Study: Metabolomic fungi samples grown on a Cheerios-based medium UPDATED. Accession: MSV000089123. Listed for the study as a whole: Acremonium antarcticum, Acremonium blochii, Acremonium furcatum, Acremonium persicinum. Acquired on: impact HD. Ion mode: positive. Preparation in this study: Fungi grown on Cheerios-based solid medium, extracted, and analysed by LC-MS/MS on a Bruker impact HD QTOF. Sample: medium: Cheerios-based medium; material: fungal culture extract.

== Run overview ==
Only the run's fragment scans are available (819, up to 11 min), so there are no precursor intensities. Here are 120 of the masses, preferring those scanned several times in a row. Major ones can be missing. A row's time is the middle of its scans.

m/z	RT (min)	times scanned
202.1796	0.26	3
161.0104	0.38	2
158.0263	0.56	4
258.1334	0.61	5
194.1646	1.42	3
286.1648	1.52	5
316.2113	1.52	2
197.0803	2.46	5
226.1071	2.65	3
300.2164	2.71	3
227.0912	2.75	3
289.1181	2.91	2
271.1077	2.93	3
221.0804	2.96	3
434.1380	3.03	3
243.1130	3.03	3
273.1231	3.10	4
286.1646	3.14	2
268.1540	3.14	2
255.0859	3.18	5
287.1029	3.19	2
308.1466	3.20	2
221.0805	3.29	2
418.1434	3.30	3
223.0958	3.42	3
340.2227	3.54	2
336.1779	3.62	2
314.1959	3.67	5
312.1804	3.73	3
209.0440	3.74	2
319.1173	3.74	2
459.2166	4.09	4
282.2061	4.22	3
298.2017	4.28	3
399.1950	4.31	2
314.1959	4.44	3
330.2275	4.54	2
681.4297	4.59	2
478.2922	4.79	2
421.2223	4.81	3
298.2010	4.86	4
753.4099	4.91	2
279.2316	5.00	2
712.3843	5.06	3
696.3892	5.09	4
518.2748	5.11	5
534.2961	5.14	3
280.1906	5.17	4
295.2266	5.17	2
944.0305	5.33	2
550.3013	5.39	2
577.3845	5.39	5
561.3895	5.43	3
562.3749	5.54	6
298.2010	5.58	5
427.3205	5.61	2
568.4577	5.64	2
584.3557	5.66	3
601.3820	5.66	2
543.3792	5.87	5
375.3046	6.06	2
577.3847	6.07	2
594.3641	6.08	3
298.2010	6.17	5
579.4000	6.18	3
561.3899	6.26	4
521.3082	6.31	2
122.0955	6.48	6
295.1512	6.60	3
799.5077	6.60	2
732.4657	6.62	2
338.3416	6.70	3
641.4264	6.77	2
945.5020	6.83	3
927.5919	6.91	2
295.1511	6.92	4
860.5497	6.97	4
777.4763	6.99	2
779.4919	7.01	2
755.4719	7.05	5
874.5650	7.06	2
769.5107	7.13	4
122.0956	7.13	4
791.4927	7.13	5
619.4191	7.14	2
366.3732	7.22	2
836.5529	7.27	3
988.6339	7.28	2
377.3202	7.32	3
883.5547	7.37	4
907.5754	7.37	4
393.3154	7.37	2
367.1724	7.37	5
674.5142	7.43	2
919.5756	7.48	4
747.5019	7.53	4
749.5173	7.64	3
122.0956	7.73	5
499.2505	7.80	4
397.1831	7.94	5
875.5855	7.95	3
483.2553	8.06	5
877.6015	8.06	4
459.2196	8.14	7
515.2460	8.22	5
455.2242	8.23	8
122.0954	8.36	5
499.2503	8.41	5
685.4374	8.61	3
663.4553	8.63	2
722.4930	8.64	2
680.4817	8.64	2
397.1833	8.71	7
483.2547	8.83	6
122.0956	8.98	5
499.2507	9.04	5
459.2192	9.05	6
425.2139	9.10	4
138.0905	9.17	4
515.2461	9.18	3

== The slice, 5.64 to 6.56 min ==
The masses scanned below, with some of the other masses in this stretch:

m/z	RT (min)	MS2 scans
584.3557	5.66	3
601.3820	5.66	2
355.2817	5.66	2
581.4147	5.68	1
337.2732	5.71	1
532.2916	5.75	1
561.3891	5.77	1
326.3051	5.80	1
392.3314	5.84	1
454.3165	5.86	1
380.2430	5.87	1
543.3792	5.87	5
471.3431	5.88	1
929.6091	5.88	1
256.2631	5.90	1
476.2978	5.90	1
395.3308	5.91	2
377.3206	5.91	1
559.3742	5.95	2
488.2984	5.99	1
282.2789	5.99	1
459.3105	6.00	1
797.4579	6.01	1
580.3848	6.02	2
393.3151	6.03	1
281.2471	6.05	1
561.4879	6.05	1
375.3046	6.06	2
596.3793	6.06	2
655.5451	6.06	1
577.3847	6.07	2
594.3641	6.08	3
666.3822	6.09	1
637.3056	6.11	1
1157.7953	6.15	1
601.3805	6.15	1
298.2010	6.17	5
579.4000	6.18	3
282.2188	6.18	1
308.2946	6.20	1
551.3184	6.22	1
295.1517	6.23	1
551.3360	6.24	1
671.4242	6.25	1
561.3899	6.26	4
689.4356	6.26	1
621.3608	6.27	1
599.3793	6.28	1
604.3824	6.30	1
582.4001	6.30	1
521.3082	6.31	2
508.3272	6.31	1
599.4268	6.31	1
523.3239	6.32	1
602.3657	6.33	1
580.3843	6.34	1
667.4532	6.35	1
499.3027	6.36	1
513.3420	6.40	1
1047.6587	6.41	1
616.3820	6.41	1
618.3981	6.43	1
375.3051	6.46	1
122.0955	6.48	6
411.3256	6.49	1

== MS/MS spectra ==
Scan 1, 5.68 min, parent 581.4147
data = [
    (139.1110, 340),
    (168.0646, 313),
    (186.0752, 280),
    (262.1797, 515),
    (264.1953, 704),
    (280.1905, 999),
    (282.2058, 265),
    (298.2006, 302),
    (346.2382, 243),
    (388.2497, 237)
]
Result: Low-mass fragments fit 139.1110 C9H15O+.

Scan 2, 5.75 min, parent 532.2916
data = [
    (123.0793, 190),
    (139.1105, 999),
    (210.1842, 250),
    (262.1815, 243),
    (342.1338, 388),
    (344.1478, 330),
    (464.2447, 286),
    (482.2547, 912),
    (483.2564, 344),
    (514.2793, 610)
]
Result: Mass differences fit H2O to 514.2793.

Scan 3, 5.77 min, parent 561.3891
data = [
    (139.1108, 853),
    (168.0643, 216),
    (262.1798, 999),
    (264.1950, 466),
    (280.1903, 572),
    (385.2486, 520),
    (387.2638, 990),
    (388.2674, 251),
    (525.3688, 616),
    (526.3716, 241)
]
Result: Best ion formula, uncertain: C32H53N2O6+.
Possible structures for C32H52N2O6 [M+H]+ (probability):
- CCCCCC1C=CC(CCCCCC(C(=O)O)C(O)CCC2(O)CC(Cc3ccnc(N)c3)CC2O)C(O)C1 (0.15)
- something else (0.85)
Peak formulas, by exact mass:
- 139.1108 C9H15O+
- 168.0643 C8H10NO3+
- 262.1798 C16H24NO2+
- 264.1950 C16H26NO2+
- 280.1903 C16H26NO3+
- 387.2638 C23H35N2O3+

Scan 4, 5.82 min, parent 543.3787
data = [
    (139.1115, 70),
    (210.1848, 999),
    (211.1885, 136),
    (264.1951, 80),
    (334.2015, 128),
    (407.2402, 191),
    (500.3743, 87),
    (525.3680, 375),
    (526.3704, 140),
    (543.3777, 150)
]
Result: Best ion formula, uncertain: C32H51N2O5+. Another ion of the same compound would help confirm this.
Peak formulas, by exact mass:
- 139.1115 C9H15O+
- 210.1848 C13H24NO+
- 264.1951 C16H26NO2+
- 525.3680 C32H49N2O4+ loss of H2O
- 543.3777 precursor

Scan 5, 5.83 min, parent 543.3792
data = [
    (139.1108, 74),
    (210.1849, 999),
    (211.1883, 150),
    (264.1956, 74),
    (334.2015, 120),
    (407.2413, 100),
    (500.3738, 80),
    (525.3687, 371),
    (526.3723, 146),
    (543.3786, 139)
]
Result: Best ion formula, uncertain: C32H51N2O5+. Another ion of the same compound would help confirm this.
Peak formulas, by exact mass:
- 139.1108 C9H15O+
- 210.1849 C13H24NO+
- 264.1956 C16H26NO2+
- 543.3786 precursor

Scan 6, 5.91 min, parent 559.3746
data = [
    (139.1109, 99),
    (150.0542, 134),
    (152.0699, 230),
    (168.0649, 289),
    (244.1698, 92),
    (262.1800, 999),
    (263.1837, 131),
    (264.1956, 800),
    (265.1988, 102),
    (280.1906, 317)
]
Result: Low-mass fragments fit 168.0649 C8H10NO3+, 152.0699 C8H10NO2+.

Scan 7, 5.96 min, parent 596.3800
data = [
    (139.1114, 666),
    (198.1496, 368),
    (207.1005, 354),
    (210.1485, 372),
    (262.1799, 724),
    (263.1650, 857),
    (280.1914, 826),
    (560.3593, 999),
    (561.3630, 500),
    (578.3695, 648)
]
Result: Low-mass fragments fit 139.1114 C9H15O+.

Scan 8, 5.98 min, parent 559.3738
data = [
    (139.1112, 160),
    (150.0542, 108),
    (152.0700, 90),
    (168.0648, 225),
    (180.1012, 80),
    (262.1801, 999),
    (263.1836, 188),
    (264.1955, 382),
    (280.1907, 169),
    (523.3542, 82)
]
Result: Level 4: C32H51N2O6+.
Peak formulas, by exact mass:
- 139.1112 C9H15O+
- 150.0542 C8H8NO2+
- 152.0700 C8H10NO2+
- 168.0648 C8H10NO3+
- 180.1012 C10H14NO2+
- 262.1801 C16H24NO2+
- 264.1955 C16H26NO2+
- 280.1907 C16H26NO3+

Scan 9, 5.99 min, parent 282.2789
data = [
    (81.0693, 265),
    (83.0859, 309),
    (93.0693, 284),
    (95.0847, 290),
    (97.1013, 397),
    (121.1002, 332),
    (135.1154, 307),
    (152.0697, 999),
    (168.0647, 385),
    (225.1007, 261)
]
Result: The ion is C18H36NO+.
Peak formulas, by exact mass:
- 81.0693 C6H9+
- 83.0859 C6H11+
- 93.0693 C7H9+
- 95.0847 C7H11+
- 97.1013 C7H13+
- 121.1002 C9H13+
- 135.1154 C10H15+

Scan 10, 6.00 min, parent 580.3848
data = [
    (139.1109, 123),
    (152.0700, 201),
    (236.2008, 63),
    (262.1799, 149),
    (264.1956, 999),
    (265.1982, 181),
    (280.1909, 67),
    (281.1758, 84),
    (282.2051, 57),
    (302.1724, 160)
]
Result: Low-mass fragments fit 152.0700 C8H10NO2+, 139.1109 C9H15O+.

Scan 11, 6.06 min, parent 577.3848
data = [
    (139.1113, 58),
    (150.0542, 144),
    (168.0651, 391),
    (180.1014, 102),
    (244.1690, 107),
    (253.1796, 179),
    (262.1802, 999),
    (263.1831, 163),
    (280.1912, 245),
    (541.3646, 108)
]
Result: Low-mass fragments fit 168.0651 C8H10NO3+, 139.1113 C9H15O+.

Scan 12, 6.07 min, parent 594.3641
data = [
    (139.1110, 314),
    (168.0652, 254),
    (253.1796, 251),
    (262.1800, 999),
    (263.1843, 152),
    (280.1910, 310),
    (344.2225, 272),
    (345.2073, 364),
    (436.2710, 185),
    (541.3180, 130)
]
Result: Low-mass fragments fit 168.0652 C8H10NO3+, 139.1110 C9H15O+.

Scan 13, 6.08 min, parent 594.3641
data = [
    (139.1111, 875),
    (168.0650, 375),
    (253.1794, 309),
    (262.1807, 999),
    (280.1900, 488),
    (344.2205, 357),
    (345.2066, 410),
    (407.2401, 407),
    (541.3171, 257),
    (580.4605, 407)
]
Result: Low-mass fragments fit 168.0650 C8H10NO3+, 139.1111 C9H15O+.

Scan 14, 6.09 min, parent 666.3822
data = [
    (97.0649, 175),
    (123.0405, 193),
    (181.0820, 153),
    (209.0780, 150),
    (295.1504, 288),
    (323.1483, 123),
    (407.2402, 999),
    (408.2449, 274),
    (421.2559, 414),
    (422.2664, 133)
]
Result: Low-mass fragments fit 97.0649 C6H9O+.

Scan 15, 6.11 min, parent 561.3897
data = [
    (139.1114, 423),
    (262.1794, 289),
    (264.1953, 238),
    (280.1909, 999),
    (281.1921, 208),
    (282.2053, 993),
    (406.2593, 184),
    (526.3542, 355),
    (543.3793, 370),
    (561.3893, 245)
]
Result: Low-mass fragments fit 139.1114 C9H15O+.

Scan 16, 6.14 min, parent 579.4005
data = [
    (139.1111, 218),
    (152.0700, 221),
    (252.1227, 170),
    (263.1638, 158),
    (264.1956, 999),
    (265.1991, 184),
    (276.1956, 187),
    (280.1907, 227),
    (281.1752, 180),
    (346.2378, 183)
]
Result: Formula candidates: C32H55N2O7+ 0.51. If C32H55N2O7+: fragment formulas: 280.1907 C16H26NO3+, 276.1956 C17H26NO2+, 264.1956 C16H26NO2+, 263.1638 C16H23O3+, 252.1227 C13H18NO4+, 152.0700 C8H10NO2+, 139.1111 C9H15O+.

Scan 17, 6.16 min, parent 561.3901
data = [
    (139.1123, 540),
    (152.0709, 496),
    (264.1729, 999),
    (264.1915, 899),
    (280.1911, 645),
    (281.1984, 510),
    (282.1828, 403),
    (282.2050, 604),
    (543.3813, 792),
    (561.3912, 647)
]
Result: The ion at 281.1984 would be the monomer if this is a proton-bound dimer.

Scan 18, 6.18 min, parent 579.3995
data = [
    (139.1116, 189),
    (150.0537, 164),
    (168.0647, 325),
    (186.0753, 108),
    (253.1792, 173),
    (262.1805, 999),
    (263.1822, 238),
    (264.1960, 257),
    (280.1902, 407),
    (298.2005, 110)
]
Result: Low-mass fragments fit 168.0647 C8H10NO3+, 139.1116 C9H15O+.

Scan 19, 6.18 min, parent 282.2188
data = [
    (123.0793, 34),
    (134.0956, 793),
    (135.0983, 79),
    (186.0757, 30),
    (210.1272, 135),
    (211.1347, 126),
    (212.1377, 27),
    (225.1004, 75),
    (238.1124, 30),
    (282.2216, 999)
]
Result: Formula candidates: C13H33NO3P+ 0.14. Low-mass fragments fit 134.0956 C9H12N+.

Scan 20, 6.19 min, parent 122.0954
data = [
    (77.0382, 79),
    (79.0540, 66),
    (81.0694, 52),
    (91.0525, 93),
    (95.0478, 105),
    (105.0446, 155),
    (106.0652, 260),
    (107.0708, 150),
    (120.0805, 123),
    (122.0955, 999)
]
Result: C8H12N+; most likely C8H11N as [M+H]+. No structure assigned.

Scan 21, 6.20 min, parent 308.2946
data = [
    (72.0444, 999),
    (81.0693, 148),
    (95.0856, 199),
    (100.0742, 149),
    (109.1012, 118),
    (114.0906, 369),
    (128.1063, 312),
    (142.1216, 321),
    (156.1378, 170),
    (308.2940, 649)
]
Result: Tentatively the lipid FA 18:2 amide of dimethylamine (C20H37NO, [M+H]+).
Peak formulas, by exact mass:
- 72.0444 C3H6NO+
- 81.0693 C6H9+
- 95.0856 C7H11+
- 100.0742 C5H10NO+
- 109.1012 C8H13+
- 114.0906 C6H12NO+
- 128.1063 C7H14NO+
- 142.1216 C8H16NO+
- 156.1378 C9H18NO+
- 308.2940 precursor

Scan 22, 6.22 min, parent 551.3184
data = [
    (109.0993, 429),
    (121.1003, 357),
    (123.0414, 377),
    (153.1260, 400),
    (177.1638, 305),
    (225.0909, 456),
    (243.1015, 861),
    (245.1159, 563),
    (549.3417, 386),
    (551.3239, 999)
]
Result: Low-mass fragments fit 121.1003 C9H13+.

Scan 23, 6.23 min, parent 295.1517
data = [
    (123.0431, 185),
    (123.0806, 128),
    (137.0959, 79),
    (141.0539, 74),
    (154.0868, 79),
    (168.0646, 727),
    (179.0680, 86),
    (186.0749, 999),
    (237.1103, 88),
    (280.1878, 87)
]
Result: Best ion formula, uncertain: C14H24NaO5+. This spectrum alone may not be enough to confirm it. Some main peaks are unassigned, so the spectrum may be mixed.

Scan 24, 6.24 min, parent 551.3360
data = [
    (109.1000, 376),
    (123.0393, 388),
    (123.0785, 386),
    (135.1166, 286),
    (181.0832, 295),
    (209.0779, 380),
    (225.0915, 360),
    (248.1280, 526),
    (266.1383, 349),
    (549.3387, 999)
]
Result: The ion is C34H47O6+. A better scan would help confirm this.

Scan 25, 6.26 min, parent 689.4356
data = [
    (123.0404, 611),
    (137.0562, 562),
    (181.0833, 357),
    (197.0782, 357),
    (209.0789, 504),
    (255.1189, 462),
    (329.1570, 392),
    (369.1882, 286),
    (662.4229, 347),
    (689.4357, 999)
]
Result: Mass differences fit HCN to 662.4229.

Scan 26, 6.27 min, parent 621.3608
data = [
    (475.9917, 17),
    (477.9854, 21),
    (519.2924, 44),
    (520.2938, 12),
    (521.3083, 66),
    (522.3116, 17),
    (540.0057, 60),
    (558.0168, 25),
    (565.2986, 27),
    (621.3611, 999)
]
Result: Unassigned.

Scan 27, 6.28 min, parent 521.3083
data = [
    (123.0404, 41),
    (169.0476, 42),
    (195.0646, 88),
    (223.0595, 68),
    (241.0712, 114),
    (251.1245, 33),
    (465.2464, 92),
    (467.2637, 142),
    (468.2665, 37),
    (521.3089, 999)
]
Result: Best ion formula, uncertain: C27H46NaO8+. A better scan would help confirm this.

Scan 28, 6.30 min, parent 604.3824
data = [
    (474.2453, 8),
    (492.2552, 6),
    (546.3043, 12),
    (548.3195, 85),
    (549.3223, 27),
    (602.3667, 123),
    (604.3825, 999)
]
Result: Formula candidates: C34H54NO8+ 0.32. Mass differences fit C4H8 to 548.3195.

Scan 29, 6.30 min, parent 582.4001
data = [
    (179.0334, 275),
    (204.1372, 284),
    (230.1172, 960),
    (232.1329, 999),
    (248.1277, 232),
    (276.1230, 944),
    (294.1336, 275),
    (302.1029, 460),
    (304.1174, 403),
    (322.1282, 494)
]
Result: Not annotated.

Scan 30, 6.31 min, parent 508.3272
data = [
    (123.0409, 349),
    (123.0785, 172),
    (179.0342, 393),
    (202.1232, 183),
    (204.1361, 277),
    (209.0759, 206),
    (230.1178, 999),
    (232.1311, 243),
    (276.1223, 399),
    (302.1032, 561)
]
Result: Best ion formula, uncertain: C28H46NO7+. A better scan would help confirm this.

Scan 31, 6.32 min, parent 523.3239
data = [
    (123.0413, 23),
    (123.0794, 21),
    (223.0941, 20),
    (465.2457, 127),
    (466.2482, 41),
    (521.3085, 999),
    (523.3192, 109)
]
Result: Formula candidates: C27H48NaO8+ 0.46.

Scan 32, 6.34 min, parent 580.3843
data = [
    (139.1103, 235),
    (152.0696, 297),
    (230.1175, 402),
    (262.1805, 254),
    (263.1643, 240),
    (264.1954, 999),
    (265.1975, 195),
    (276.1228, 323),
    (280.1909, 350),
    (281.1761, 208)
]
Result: Not annotated.

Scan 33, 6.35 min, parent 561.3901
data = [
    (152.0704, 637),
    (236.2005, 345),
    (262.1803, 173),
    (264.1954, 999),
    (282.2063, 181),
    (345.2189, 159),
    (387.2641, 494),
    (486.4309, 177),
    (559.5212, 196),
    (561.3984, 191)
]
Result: Low-mass fragments fit 152.0704 C8H10NO2+.

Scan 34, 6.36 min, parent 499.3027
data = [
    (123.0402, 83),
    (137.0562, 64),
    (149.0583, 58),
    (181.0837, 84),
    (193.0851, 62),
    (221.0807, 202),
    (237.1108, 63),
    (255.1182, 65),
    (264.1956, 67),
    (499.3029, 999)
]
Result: Best ion formula, uncertain: C28H44NaO6+.
Peak formulas, by exact mass:
- 137.0562 C6H10NaO2+
- 149.0583 C9H9O2+
- 193.0851 C11H13O3+
- 221.0807 C12H13O4+
- 237.1108 C13H17O4+
- 255.1182 C11H20NaO5+
- 499.3029 precursor

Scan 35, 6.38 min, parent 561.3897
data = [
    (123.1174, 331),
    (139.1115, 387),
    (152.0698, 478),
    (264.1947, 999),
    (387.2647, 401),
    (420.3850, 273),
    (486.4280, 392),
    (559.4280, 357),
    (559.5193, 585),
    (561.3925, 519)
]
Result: Low-mass fragments fit 152.0698 C8H10NO2+, 139.1115 C9H15O+.

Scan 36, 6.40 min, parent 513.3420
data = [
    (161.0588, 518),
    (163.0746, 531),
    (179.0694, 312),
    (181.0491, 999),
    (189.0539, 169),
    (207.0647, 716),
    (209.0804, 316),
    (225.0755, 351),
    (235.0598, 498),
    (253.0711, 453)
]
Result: C28H49O8+; most likely C28H48O8 as [M+H]+. No structure assigned.
Peak formulas, by exact mass:
- 161.0588 C10H9O2+
- 163.0746 C10H11O2+
- 179.0694 C10H11O3+
- 181.0491 C9H9O4+
- 189.0539 C11H9O3+
- 207.0647 C11H11O4+
- 209.0804 C11H13O4+
- 225.0755 C11H13O5+
- 235.0598 C12H11O5+

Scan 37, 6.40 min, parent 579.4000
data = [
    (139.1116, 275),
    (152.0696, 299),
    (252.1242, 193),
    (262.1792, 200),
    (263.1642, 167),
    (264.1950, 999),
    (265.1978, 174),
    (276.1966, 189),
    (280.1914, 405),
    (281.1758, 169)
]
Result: Low-mass fragments fit 139.1116 C9H15O+.

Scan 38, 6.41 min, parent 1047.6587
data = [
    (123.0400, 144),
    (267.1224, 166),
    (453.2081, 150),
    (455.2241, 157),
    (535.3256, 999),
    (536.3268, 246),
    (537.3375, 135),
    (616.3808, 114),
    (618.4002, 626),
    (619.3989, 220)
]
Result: Comes out with scan 36, and together they fit one molecule, C28H48O8, as [M+H]+ there and [2M+Na]+ here. That would make the ion C56H96NaO16+.

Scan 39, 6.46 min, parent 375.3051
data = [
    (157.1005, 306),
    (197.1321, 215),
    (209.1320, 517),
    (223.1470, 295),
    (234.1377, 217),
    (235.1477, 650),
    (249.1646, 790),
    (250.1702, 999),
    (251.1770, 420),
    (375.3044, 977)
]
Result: Low-mass fragments fit 157.1005 C12H13+.

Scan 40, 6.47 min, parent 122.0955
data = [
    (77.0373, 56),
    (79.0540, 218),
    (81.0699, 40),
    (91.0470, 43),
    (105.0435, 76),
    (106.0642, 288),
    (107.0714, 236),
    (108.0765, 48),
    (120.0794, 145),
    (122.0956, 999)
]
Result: Mass differences fit C2H7N to 77.0373. Low-mass fragments fit 120.0794 C8H10N+, 106.0642 C7H8N+, 81.0699 C6H9+, 79.0540 C6H7+. Often a marker: 120.0794 (phenylalanine immonium); isomers are possible.

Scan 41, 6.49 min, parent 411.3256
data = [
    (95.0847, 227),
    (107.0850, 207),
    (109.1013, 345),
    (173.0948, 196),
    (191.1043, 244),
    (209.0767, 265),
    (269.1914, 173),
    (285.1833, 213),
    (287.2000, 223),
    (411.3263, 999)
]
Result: Low-mass fragments fit 109.1013 C8H13+, 107.0850 C8H11+, 95.0847 C7H11+.

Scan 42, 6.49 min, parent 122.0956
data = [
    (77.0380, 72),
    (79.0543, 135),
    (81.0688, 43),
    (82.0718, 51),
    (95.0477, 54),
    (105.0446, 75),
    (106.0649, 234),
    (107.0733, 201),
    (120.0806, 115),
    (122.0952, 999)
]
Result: C8H12N+; most likely C8H11N as [M+H]+. No structure assigned.
Possible structures for C8H11N [M+H]+ (probability):
- 2,4,6-Trimethylpyridine, Cc1cc(C)nc(C)c1 (0.21)
- 3,5-Xylidine, Cc1cc(C)cc(N)c1 (0.04)
- 2,3-Xylidine, Cc1cccc(N)c1C (0.03)
- 2,4-Dimethylaniline, Cc1ccc(N)c(C)c1 (0.03)
- something else (0.69)
Peak formulas, by exact mass:
- 77.0380 C6H5+ loss of C2H7N
- 79.0543 C6H7+ loss of C2H5N
- 81.0688 C6H9+ loss of C2H3N
- 106.0649 C7H8N+ loss of CH4
- 107.0733 C7H9N+•
- 122.0952 precursor

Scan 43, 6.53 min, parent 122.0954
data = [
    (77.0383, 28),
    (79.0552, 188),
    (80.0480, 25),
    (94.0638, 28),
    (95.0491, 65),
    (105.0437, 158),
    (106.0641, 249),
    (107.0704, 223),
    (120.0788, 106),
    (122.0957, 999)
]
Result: Mass differences fit C2H4 to 94.0638, C2H7N to 77.0383. Low-mass fragments fit 107.0704 C4H11O3+, 106.0641 C7H8N+, 77.0383 C6H5+.

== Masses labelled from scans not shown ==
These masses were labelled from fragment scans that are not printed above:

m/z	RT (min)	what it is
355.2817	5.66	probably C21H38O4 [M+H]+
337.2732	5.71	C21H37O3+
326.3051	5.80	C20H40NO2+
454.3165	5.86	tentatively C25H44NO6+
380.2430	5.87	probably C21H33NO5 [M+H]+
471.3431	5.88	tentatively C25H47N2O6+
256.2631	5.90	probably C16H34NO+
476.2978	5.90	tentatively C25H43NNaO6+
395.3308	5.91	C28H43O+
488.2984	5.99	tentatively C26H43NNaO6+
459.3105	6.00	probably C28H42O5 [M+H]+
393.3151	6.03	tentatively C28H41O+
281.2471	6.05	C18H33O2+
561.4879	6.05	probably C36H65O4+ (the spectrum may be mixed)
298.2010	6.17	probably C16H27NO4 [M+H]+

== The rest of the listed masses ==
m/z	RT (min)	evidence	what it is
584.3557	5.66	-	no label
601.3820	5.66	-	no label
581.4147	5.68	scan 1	no label
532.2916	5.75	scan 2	no label
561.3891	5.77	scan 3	tentatively C32H53N2O6+
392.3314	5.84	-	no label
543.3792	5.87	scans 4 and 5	tentatively C32H51N2O5+
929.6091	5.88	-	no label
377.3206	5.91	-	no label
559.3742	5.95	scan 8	C32H51N2O6+
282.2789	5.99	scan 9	C18H36NO+
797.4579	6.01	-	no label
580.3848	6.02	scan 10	no label
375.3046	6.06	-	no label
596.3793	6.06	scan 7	no label
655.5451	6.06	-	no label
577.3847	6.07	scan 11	no label
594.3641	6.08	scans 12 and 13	no label
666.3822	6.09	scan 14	no label
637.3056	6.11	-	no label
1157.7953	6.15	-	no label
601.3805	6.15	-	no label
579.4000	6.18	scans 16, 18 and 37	no label
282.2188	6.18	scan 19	no label
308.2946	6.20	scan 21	tentatively FA 18:2 amide of dimethylamine, C20H37NO [M+H]+
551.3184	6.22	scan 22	no label
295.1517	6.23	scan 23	tentatively C14H24NaO5+ (the spectrum may be mixed)
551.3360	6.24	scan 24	probably C34H47O6+
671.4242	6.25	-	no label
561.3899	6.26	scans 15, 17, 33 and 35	no label
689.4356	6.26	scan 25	no label
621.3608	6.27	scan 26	no label
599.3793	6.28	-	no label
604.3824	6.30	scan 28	no label
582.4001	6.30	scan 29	no label
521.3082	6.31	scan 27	tentatively C27H46NaO8+
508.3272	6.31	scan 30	tentatively C28H46NO7+
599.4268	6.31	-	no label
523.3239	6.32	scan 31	no label
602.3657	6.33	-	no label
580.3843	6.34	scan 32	no label
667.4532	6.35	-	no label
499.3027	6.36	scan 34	tentatively C28H44NaO6+
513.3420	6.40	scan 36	probably C28H48O8 [M+H]+
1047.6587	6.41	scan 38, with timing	probably [2M+Na]+ of the molecule that gives 513.3420 (C28H48O8)
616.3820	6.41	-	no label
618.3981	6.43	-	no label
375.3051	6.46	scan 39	no label
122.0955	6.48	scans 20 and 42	probably C8H11N [M+H]+
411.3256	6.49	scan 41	no label

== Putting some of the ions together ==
- At 6.40 min, 2 masses probably come from one molecule, C28H48O8: 513.3420 [M+H]+ and 1047.6587 [2M+Na]+.